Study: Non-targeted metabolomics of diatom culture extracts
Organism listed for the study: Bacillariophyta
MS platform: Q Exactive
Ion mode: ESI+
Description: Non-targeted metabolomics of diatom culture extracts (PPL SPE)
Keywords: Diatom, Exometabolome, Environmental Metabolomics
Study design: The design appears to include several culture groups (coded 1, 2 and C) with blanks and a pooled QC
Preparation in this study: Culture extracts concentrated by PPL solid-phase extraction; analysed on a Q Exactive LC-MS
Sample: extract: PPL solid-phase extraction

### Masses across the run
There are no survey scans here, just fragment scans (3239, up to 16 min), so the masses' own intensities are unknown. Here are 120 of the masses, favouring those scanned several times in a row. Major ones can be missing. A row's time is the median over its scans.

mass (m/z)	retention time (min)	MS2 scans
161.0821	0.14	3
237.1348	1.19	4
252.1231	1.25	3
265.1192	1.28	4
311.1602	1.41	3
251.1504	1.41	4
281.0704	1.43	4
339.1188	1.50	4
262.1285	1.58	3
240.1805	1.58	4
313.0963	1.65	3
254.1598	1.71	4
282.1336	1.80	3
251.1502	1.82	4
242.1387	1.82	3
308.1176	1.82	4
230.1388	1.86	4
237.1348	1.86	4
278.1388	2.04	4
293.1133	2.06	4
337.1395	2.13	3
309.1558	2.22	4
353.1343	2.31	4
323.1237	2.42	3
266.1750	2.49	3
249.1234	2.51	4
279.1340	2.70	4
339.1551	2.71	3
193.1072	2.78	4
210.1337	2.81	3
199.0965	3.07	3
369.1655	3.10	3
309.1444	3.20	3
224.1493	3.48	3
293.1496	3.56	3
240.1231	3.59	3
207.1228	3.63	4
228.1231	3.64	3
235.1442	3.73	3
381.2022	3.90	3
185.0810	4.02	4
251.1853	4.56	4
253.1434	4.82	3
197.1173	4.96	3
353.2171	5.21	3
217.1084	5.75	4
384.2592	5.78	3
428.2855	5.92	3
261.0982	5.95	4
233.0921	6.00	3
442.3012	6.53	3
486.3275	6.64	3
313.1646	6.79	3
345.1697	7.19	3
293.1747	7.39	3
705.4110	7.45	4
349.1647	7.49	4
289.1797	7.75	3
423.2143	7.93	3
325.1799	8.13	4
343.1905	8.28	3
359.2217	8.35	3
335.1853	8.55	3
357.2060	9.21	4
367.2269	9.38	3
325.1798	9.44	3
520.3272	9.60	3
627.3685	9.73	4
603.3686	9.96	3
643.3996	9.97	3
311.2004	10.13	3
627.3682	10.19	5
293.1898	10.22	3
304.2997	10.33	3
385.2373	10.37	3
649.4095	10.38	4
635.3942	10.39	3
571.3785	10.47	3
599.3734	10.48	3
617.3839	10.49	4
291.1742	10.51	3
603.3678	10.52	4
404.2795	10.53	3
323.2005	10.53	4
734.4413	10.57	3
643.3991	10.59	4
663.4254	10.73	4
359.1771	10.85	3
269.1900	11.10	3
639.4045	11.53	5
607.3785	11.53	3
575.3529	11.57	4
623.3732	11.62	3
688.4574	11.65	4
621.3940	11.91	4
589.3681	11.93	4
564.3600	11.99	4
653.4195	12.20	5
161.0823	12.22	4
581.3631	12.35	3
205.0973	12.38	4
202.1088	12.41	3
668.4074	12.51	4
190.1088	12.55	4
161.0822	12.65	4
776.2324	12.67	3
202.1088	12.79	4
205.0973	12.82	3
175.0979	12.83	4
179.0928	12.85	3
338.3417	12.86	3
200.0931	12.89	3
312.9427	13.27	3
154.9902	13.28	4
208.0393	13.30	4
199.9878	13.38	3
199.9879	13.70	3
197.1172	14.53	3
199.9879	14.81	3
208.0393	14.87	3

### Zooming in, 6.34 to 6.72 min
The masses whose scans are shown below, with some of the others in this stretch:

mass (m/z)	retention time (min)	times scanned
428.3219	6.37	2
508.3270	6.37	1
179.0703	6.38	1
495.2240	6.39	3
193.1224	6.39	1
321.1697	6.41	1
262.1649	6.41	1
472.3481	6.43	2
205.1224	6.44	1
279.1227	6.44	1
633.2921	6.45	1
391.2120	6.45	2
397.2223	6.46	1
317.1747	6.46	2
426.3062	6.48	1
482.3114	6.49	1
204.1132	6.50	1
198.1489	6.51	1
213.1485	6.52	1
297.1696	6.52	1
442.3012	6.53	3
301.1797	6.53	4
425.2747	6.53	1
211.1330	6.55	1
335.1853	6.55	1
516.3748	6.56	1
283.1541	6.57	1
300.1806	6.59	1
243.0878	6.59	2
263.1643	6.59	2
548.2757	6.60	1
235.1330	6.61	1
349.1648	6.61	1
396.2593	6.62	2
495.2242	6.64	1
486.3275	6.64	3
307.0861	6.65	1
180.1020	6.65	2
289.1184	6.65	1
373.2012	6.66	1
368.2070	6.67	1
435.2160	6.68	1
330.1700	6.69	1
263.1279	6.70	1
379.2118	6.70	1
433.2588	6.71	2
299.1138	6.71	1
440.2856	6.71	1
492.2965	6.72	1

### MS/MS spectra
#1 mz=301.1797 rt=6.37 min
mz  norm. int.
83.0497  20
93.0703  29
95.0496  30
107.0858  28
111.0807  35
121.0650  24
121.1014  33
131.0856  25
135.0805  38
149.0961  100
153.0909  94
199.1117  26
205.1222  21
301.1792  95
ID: Composition C19H25O3+; not identified further. (p = 1.00).
Peak formulas, by exact mass:
- 83.0497 = C5H7O+
- 93.0703 = C7H9+
- 95.0496 = C6H7O+
- 107.0858 = C8H11+
- 111.0807 = C7H11O+
- 121.0650 = C8H9O+
- 131.0856 = C10H11+
- 153.0909 = C9H13O2+
- 199.1117 = C14H15O+
- 205.1222 = C13H17O2+
- 301.1792 = C19H25O3+ precursor

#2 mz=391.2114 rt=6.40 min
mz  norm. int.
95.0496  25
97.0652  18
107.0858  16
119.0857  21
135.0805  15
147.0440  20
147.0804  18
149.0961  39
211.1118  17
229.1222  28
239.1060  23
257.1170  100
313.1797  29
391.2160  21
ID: Tentative composition C22H31O6+. (p = 0.81).
Peak formulas, by exact mass:
- 95.0496 = C6H7O+
- 97.0652 = C6H9O+
- 107.0858 = C8H11+
- 119.0857 = C9H11+
- 147.0440 = C9H7O2+
- 147.0804 = C10H11O+
- 211.1118 = C15H15O+
- 229.1222 = C15H17O2+
- 257.1170 = C16H17O3+
- 313.1797 = C20H25O3+
- 391.2160 = C22H31O6+ precursor
Candidates for C22H30O6 [M+H]+, with the chance of each:
- denticulatolide, C=C1C(=O)OC2C=C(C)CCC(OC(C)=O)C3(C)CCC(OO3)C(C)=CCC12: 0.15
- not listed: 0.85

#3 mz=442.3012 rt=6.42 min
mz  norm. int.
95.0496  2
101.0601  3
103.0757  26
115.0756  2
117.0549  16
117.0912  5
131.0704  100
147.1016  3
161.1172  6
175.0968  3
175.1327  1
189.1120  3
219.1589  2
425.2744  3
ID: C20H44NO9+; most likely C20H40O9 as [M+NH4]+. No structure assigned. (p = 0.93).
Peak formulas, by exact mass:
- 103.0757 = C5H11O2+
- 117.0549 = C5H9O3+
- 117.0912 = C6H13O2+
- 131.0704 = C6H11O3+
- 161.1172 = C8H17O3+

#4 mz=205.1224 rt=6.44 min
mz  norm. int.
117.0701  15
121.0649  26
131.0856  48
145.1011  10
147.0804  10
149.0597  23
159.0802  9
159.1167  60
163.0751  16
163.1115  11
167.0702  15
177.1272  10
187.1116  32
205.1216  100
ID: Composition C13H17O2+; not identified further. (p = 1.00).
Peak formulas, by exact mass:
- 117.0701 = C9H9+
- 121.0649 = C8H9O+
- 131.0856 = C10H11+
- 147.0804 = C10H11O+
- 149.0597 = C9H9O2+
- 159.0802 = C11H11O+
- 159.1167 = C12H15+
- 163.0751 = C10H11O2+
- 163.1115 = C11H15O+
- 177.1272 = C12H17O+
- 187.1116 = C13H15O+
- 205.1216 = C13H17O2+ precursor

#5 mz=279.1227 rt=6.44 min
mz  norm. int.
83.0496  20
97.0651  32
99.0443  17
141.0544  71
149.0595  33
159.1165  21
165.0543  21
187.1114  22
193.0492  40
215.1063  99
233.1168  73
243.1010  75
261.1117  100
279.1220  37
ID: Composition C15H19O5+; not identified further. (p = 1.00).
Peak formulas, by exact mass:
- 83.0496 = C5H7O+
- 97.0651 = C6H9O+
- 99.0443 = C5H7O2+
- 141.0544 = C7H9O3+
- 149.0595 = C9H9O2+
- 159.1165 = C12H15+
- 165.0543 = C9H9O3+
- 187.1114 = C13H15O+
- 193.0492 = C10H9O4+
- 215.1063 = C14H15O2+
- 233.1168 = C14H17O3+
- 243.1010 = C15H15O3+
- 261.1117 = C15H17O4+
- 279.1220 = C15H19O5+ precursor

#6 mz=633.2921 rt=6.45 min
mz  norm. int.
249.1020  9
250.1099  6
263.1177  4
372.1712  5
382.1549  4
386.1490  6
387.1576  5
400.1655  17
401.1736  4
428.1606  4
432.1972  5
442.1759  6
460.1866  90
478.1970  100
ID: Tentative formulas, best first: C34H41N4O8+, score 0.12. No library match.

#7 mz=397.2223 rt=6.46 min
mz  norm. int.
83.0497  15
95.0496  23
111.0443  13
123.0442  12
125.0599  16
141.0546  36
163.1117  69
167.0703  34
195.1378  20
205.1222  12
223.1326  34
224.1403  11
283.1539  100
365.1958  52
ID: Tentative composition C21H33O7+. (p = 0.84).
Peak formulas, by exact mass:
- 83.0497 = C5H7O+
- 95.0496 = C6H7O+
- 111.0443 = C6H7O2+
- 123.0442 = C7H7O2+
- 125.0599 = C7H9O2+
- 141.0546 = C7H9O3+
- 163.1117 = C11H15O+
- 167.0703 = C9H11O3+
- 195.1378 = C12H19O2+
- 205.1222 = C13H17O2+
- 223.1326 = C13H19O3+
- 224.1403 = C13H20O3+•
- 283.1539 = C15H23O5+
- 365.1958 = C20H29O6+

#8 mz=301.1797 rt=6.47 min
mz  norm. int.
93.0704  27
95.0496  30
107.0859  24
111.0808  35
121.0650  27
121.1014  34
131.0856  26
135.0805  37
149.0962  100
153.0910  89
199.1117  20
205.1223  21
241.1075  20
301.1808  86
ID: Composition C19H25O3+; not identified further. (p = 1.00).
Peak formulas, by exact mass:
- 93.0704 = C7H9+
- 95.0496 = C6H7O+
- 107.0859 = C8H11+
- 111.0808 = C7H11O+
- 121.0650 = C8H9O+
- 131.0856 = C10H11+
- 153.0910 = C9H13O2+
- 199.1117 = C14H15O+
- 205.1223 = C13H17O2+
- 301.1808 = C19H25O3+ precursor

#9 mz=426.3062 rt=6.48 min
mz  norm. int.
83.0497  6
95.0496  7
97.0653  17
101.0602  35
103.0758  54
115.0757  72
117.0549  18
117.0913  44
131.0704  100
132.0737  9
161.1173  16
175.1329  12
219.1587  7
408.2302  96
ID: C20H44NO8+; most likely C20H40O8 as [M+NH4]+. No structure assigned. This scan alone may not settle the call. (p = 0.72).
Peak formulas, by exact mass:
- 83.0497 = C5H7O+
- 95.0496 = C6H7O+
- 97.0653 = C6H9O+
- 101.0602 = C5H9O2+
- 103.0758 = C5H11O2+
- 115.0757 = C6H11O2+
- 117.0549 = C5H9O3+
- 117.0913 = C6H13O2+
- 131.0704 = C6H11O3+
- 161.1173 = C8H17O3+
- 175.1329 = C9H19O3+
- 219.1587 = C11H23O4+

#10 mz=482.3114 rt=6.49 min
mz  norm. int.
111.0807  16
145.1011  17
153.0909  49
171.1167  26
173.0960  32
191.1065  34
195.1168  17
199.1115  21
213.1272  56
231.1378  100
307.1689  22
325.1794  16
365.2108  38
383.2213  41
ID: C26H44NO7+; most likely C26H40O7 as [M+NH4]+. No structure assigned. (p = 0.91).
Peak formulas, by exact mass:
- 111.0807 = C7H11O+
- 153.0909 = C9H13O2+
- 171.1167 = C13H15+
- 173.0960 = C12H13O+
- 191.1065 = C12H15O2+
- 195.1168 = C15H15+
- 199.1115 = C14H15O+
- 213.1272 = C15H17O+
- 231.1378 = C15H19O2+
- 365.2108 = C24H29O3+
- 383.2213 = C24H31O4+

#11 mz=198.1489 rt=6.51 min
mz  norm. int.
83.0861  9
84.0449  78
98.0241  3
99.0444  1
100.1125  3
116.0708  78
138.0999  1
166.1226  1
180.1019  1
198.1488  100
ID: C11H20NO2+; most likely C11H19NO2 as [M+H]+. No structure assigned. (p = 0.90).
Peak formulas, by exact mass:
- 83.0861 = C6H11+
- 84.0449 = C4H6NO+
- 116.0708 = C5H10NO2+
- 198.1488 = C11H20NO2+ precursor

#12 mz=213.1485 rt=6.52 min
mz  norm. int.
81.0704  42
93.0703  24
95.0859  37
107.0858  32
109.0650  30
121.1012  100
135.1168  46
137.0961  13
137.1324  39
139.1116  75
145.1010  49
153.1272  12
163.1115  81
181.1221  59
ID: C12H21O3+; most likely C12H20O3 as [M+H]+. No structure assigned. (p = 0.86).
Peak formulas, by exact mass:
- 81.0704 = C6H9+
- 93.0703 = C7H9+
- 95.0859 = C7H11+
- 107.0858 = C8H11+
- 109.0650 = C7H9O+
- 135.1168 = C10H15+
- 137.0961 = C9H13O+
- 137.1324 = C10H17+
- 139.1116 = C9H15O+
- 153.1272 = C10H17O+
- 163.1115 = C11H15O+
- 181.1221 = C11H17O2+

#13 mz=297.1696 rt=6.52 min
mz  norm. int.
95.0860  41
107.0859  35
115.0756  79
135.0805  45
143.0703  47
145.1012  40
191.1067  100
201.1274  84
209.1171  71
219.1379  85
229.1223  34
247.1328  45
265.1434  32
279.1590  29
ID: Composition C16H25O5+; not identified further. (p = 0.99).
Peak formulas, by exact mass:
- 95.0860 = C7H11+
- 107.0859 = C8H11+
- 115.0756 = C6H11O2+
- 143.0703 = C7H11O3+
- 191.1067 = C12H15O2+
- 201.1274 = C14H17O+
- 209.1171 = C12H17O3+
- 219.1379 = C14H19O2+
- 229.1223 = C15H17O2+
- 247.1328 = C15H19O3+
- 265.1434 = C15H21O4+
- 279.1590 = C16H23O4+
Candidates for C16H24O5 [M+H]+, with the chance of each:
- COC1=C(C)C2CCC(C)C3CCC4(C)OOC23C(O1)O4: 0.15
- CCC1=CCCC2(O1)OC(C(C)C(=O)OC)C(C)CC2=O: 0.07
- COC1CC(=O)C(C)CCC2C(C)C(=O)OC2C2OC12C: 0.04
- not listed: 0.74

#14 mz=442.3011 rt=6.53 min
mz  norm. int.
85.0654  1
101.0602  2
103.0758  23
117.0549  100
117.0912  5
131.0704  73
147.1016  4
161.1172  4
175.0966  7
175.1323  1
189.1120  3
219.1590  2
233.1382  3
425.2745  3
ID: C20H44NO9+; most likely C20H40O9 as [M+NH4]+. No structure assigned. (p = 0.95).
Peak formulas, by exact mass:
- 103.0758 = C5H11O2+
- 117.0549 = C5H9O3+
- 117.0912 = C6H13O2+
- 131.0704 = C6H11O3+
- 161.1172 = C8H17O3+
- 175.0966 = C8H15O4+

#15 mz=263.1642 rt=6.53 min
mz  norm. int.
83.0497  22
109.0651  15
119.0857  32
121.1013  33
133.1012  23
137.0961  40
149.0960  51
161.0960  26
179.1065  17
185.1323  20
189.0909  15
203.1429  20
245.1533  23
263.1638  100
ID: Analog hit: Rupestonic acid | C=C(C(=O)O)C1CCC(C)C2CC(=O)C(C)=C2C1 | [M+H]+ | delta +14.0157 | +CH2. Ion C16H23O3+, neutral C16H22O3. The link is tentative.
Peak formulas, by exact mass:
- 83.0497 = C5H7O+
- 109.0651 = C7H9O+
- 119.0857 = C9H11+
- 137.0961 = C9H13O+
- 161.0960 = C11H13O+
- 185.1323 = C14H17+
- 189.0909 = C12H13O2+
- 203.1429 = C14H19O+
- 245.1533 = C16H21O2+
- 263.1638 = C16H23O3+ precursor

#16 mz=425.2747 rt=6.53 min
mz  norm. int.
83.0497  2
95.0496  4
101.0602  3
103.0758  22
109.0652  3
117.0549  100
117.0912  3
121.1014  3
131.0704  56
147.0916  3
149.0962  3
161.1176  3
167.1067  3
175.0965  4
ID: Comes out with scan 3, and together they fit one molecule, C20H40O9, as [M+NH4]+ there and [M+H]+ here. So this ion is probably C20H41O9+.
Peak formulas, by exact mass:
- 103.0758 = C5H11O2+
- 117.0549 = C5H9O3+
- 131.0704 = C6H11O3+
- 175.0965 = C8H15O4+

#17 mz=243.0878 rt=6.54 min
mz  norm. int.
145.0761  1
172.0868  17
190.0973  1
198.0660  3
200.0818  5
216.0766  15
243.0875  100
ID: [M+H]+, C12H10N4O2, c12cc(C)c(C)cc1nc1nc(O)nc(O)c1n2, lumichrome [level 2].
Peak formulas, by exact mass:
- 172.0868 = C10H10N3+
- 198.0660 = C11H8N3O+
- 200.0818 = C11H10N3O+
- 216.0766 = C11H10N3O2+
- 243.0875 = C12H11N4O2+ precursor

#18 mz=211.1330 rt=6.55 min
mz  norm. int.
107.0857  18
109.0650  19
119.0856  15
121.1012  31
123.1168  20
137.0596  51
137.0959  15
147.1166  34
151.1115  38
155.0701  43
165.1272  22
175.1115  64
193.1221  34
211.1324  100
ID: C12H19O3+; most likely C12H18O3 as [M+H]+. No structure assigned. (p = 0.78).
Peak formulas, by exact mass:
- 107.0857 = C8H11+
- 109.0650 = C7H9O+
- 119.0856 = C9H11+
- 123.1168 = C9H15+
- 137.0596 = C8H9O2+
- 137.0959 = C9H13O+
- 147.1166 = C11H15+
- 151.1115 = C10H15O+
- 155.0701 = C8H11O3+
- 165.1272 = C11H17O+
- 175.1115 = C12H15O+
- 193.1221 = C12H17O2+
- 211.1324 = C12H19O3+ precursor

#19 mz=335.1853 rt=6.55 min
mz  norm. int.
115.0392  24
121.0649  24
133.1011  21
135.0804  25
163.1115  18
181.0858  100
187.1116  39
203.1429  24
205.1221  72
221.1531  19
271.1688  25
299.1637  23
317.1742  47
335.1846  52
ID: Composition C19H27O5+; not identified further. (p = 0.99).
Peak formulas, by exact mass:
- 115.0392 = C5H7O3+
- 121.0649 = C8H9O+
- 163.1115 = C11H15O+
- 181.0858 = C10H13O3+
- 187.1116 = C13H15O+
- 203.1429 = C14H19O+
- 205.1221 = C13H17O2+
- 221.1531 = C14H21O2+
- 271.1688 = C18H23O2+
- 299.1637 = C19H23O3+
- 317.1742 = C19H25O4+
- 335.1846 = C19H27O5+ precursor

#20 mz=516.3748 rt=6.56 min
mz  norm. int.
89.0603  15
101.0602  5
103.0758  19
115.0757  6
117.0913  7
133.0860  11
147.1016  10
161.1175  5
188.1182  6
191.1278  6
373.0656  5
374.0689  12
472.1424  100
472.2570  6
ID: Composition C24H54NO10+; not identified further. This scan alone may not settle the call. Much of the strong signal is not assigned to this ion.

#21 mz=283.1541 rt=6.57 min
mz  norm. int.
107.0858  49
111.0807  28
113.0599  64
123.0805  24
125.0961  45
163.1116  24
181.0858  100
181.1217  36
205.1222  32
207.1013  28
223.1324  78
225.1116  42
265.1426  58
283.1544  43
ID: Composition C15H23O5+; not identified further. (p = 1.00).
Peak formulas, by exact mass:
- 107.0858 = C8H11+
- 111.0807 = C7H11O+
- 113.0599 = C6H9O2+
- 125.0961 = C8H13O+
- 163.1116 = C11H15O+
- 181.0858 = C10H13O3+
- 181.1217 = C11H17O2+
- 205.1222 = C13H17O2+
- 207.1013 = C12H15O3+
- 223.1324 = C13H19O3+
- 225.1116 = C12H17O4+
- 265.1426 = C15H21O4+
- 283.1544 = C15H23O5+ precursor

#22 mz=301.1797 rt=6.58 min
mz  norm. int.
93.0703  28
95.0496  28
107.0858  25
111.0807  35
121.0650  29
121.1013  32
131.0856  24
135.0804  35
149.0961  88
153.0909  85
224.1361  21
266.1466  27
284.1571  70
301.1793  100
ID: Composition C19H25O3+; not identified further. (p = 1.00).
Peak formulas, by exact mass:
- 93.0703 = C7H9+
- 95.0496 = C6H7O+
- 107.0858 = C8H11+
- 111.0807 = C7H11O+
- 121.0650 = C8H9O+
- 131.0856 = C10H11+
- 153.0909 = C9H13O2+
- 301.1793 = C19H25O3+ precursor

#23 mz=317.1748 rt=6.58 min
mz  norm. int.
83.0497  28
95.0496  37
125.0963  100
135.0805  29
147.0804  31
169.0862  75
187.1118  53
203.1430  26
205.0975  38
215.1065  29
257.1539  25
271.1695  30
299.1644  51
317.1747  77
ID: Composition C19H25O4+; not identified further. (p = 1.00).
Peak formulas, by exact mass:
- 83.0497 = C5H7O+
- 95.0496 = C6H7O+
- 125.0963 = C8H13O+
- 147.0804 = C10H11O+
- 169.0862 = C9H13O3+
- 187.1118 = C13H15O+
- 203.1430 = C14H19O+
- 215.1065 = C14H15O2+
- 257.1539 = C17H21O2+
- 271.1695 = C18H23O2+
- 299.1644 = C19H23O3+
- 317.1747 = C19H25O4+ precursor

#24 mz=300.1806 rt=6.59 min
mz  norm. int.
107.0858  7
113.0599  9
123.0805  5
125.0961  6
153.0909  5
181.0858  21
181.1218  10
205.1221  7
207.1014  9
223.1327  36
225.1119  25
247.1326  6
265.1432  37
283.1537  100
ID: C15H26NO5+; most likely C15H22O5 as [M+NH4]+. No structure assigned. (p = 0.99).
Peak formulas, by exact mass:
- 107.0858 = C8H11+
- 113.0599 = C6H9O2+
- 125.0961 = C8H13O+
- 153.0909 = C9H13O2+
- 181.0858 = C10H13O3+
- 181.1218 = C11H17O2+
- 205.1221 = C13H17O2+
- 207.1014 = C12H15O3+
- 223.1327 = C13H19O3+
- 225.1119 = C12H17O4+
- 247.1326 = C15H19O3+
- 265.1432 = C15H21O4+
- 283.1537 = C15H23O5+

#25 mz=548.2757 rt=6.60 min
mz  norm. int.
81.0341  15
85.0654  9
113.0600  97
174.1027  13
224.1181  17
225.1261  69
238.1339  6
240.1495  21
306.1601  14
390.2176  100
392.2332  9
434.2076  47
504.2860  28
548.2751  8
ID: Tentative composition C31H38N3O6+. (p = 0.56).
Peak formulas, by exact mass:
- 81.0341 = C5H5O+
- 85.0654 = C5H9O+
- 113.0600 = C6H9O2+
- 174.1027 = C10H12N3+
- 224.1181 = C14H14N3+
- 225.1261 = C14H15N3+•
- 238.1339 = C15H16N3+
- 240.1495 = C15H18N3+
- 306.1601 = C19H20N3O+
- 390.2176 = C24H28N3O2+
- 392.2332 = C24H30N3O2+
- 434.2076 = C25H28N3O4+
- 504.2860 = C30H38N3O4+
- 548.2751 = C31H38N3O6+ precursor

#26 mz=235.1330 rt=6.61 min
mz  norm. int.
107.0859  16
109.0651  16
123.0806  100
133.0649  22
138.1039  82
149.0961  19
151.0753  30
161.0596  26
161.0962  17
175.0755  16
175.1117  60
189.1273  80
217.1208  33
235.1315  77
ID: C14H19O3+; most likely C14H18O3 as [M+H]+. No structure assigned. (p = 0.78).
Peak formulas, by exact mass:
- 107.0859 = C8H11+
- 109.0651 = C7H9O+
- 133.0649 = C9H9O+
- 151.0753 = C9H11O2+
- 161.0596 = C10H9O2+
- 161.0962 = C11H13O+
- 175.0755 = C11H11O2+
- 175.1117 = C12H15O+
- 189.1273 = C13H17O+
- 235.1315 = C14H19O3+ precursor

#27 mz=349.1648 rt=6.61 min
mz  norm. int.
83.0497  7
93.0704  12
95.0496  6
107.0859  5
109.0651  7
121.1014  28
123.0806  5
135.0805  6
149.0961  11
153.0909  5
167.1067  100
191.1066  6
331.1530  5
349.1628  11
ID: Composition C19H25O6+; not identified further. (p = 1.00).
Peak formulas, by exact mass:
- 83.0497 = C5H7O+
- 93.0704 = C7H9+
- 95.0496 = C6H7O+
- 107.0859 = C8H11+
- 109.0651 = C7H9O+
- 153.0909 = C9H13O2+
- 167.1067 = C10H15O2+
- 191.1066 = C12H15O2+
- 349.1628 = C19H25O6+ precursor

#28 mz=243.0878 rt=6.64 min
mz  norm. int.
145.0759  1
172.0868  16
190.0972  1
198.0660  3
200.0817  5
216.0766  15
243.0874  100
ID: lumichrome, C12H10N4O2, [M+H]+, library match (level 2). SMILES Cc1cc2nc3nc(O)nc(O)c3nc2cc1C. (Organoheterocyclic compounds > Pteridines and derivatives).
Peak formulas, by exact mass:
- 172.0868 = C10H10N3+
- 198.0660 = C11H8N3O+
- 200.0817 = C11H10N3O+
- 216.0766 = C11H10N3O2+
- 243.0874 = C12H11N4O2+ precursor

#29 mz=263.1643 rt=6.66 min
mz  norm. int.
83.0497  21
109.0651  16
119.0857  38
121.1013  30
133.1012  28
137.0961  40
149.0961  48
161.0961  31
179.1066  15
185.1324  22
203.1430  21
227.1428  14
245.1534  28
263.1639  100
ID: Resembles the [M+H]+ spectrum of Rupestonic acid (C=C(C(=O)O)C1CCC(C)C2CC(=O)C(C)=C2C1, m/z 249.1485); the precursor differs by +CH2. So [M+H]+ of C16H22O3. The link is tentative.
Peak formulas, by exact mass:
- 83.0497 = C5H7O+
- 109.0651 = C7H9O+
- 119.0857 = C9H11+
- 137.0961 = C9H13O+
- 161.0961 = C11H13O+
- 185.1324 = C14H17+
- 203.1430 = C14H19O+
- 227.1428 = C16H19O+
- 245.1534 = C16H21O2+
- 263.1639 = C16H23O3+ precursor

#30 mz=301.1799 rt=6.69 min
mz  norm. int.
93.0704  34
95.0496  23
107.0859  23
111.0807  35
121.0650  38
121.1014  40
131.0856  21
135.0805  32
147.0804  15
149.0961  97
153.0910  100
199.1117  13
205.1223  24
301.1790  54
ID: Composition C19H25O3+; not identified further. (p = 1.00).
Peak formulas, by exact mass:
- 93.0704 = C7H9+
- 95.0496 = C6H7O+
- 107.0859 = C8H11+
- 111.0807 = C7H11O+
- 121.0650 = C8H9O+
- 131.0856 = C10H11+
- 147.0804 = C10H11O+
- 153.0910 = C9H13O2+
- 199.1117 = C14H15O+
- 205.1223 = C13H17O2+
- 301.1790 = C19H25O3+ precursor

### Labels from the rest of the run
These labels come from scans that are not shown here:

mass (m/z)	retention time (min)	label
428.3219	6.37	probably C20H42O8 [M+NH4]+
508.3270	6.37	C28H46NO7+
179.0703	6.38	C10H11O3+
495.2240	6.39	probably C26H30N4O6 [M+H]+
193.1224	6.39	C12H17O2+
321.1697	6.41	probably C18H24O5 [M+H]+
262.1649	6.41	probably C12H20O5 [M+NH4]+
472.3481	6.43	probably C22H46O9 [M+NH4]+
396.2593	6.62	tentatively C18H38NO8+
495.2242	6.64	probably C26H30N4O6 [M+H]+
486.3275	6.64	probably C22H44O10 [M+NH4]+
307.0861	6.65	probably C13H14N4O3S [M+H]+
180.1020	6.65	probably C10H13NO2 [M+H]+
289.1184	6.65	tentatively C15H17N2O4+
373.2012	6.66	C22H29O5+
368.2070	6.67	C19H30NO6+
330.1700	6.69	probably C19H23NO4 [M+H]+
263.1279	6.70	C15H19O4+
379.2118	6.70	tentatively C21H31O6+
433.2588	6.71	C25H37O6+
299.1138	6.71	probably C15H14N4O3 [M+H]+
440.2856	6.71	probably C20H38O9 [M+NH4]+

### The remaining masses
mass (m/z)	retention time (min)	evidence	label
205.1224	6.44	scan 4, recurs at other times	C13H17O2+ (perhaps background, or a peak's tail)
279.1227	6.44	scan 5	C15H19O5+
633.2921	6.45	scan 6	unknown
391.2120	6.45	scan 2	tentatively C22H31O6+
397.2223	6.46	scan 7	tentatively C21H33O7+
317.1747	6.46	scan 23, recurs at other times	C19H25O4+ (perhaps background, or a peak's tail)
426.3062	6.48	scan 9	probably C20H40O8 [M+NH4]+
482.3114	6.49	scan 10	probably C26H40O7 [M+NH4]+
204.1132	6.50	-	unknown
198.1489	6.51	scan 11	probably C11H19NO2 [M+H]+
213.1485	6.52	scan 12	probably C12H20O3 [M+H]+
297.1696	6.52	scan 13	C16H25O5+
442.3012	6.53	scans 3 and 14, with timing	probably [M+NH4]+ of the molecule that gives 425.2747 (C20H40O9)
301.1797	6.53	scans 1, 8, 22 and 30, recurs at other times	C19H25O3+ (perhaps background, or a peak's tail)
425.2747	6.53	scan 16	probably C20H40O9 [M+H]+
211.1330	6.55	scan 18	probably C12H18O3 [M+H]+
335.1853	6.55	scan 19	C19H27O5+
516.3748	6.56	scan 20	probably C24H54NO10+ (the spectrum may be mixed)
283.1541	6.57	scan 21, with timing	probably [M+H]+ of the molecule that gives 300.1806 (C15H22O5)
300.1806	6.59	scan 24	probably C15H22O5 [M+NH4]+
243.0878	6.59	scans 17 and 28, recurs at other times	putatively lumichrome, C12H10N4O2 [M+H]+ (perhaps background, or a peak's tail)
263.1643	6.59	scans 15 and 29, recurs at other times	probably C16H22O3 [M+H]+ (perhaps background, or a peak's tail)
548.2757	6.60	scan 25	tentatively C31H38N3O6+
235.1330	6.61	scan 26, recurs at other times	probably C14H18O3 [M+H]+ (perhaps background, or a peak's tail)
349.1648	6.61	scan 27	C19H25O6+
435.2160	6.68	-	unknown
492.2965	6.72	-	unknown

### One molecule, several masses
- At 6.53 min, 2 masses probably come from one molecule, C20H40O9: 425.2747 [M+H]+ and 442.3012 [M+NH4]+.
- At 6.59 min, 2 masses probably come from one molecule, C15H22O5: 300.1806 [M+NH4]+ and 283.1541 [M+H]+.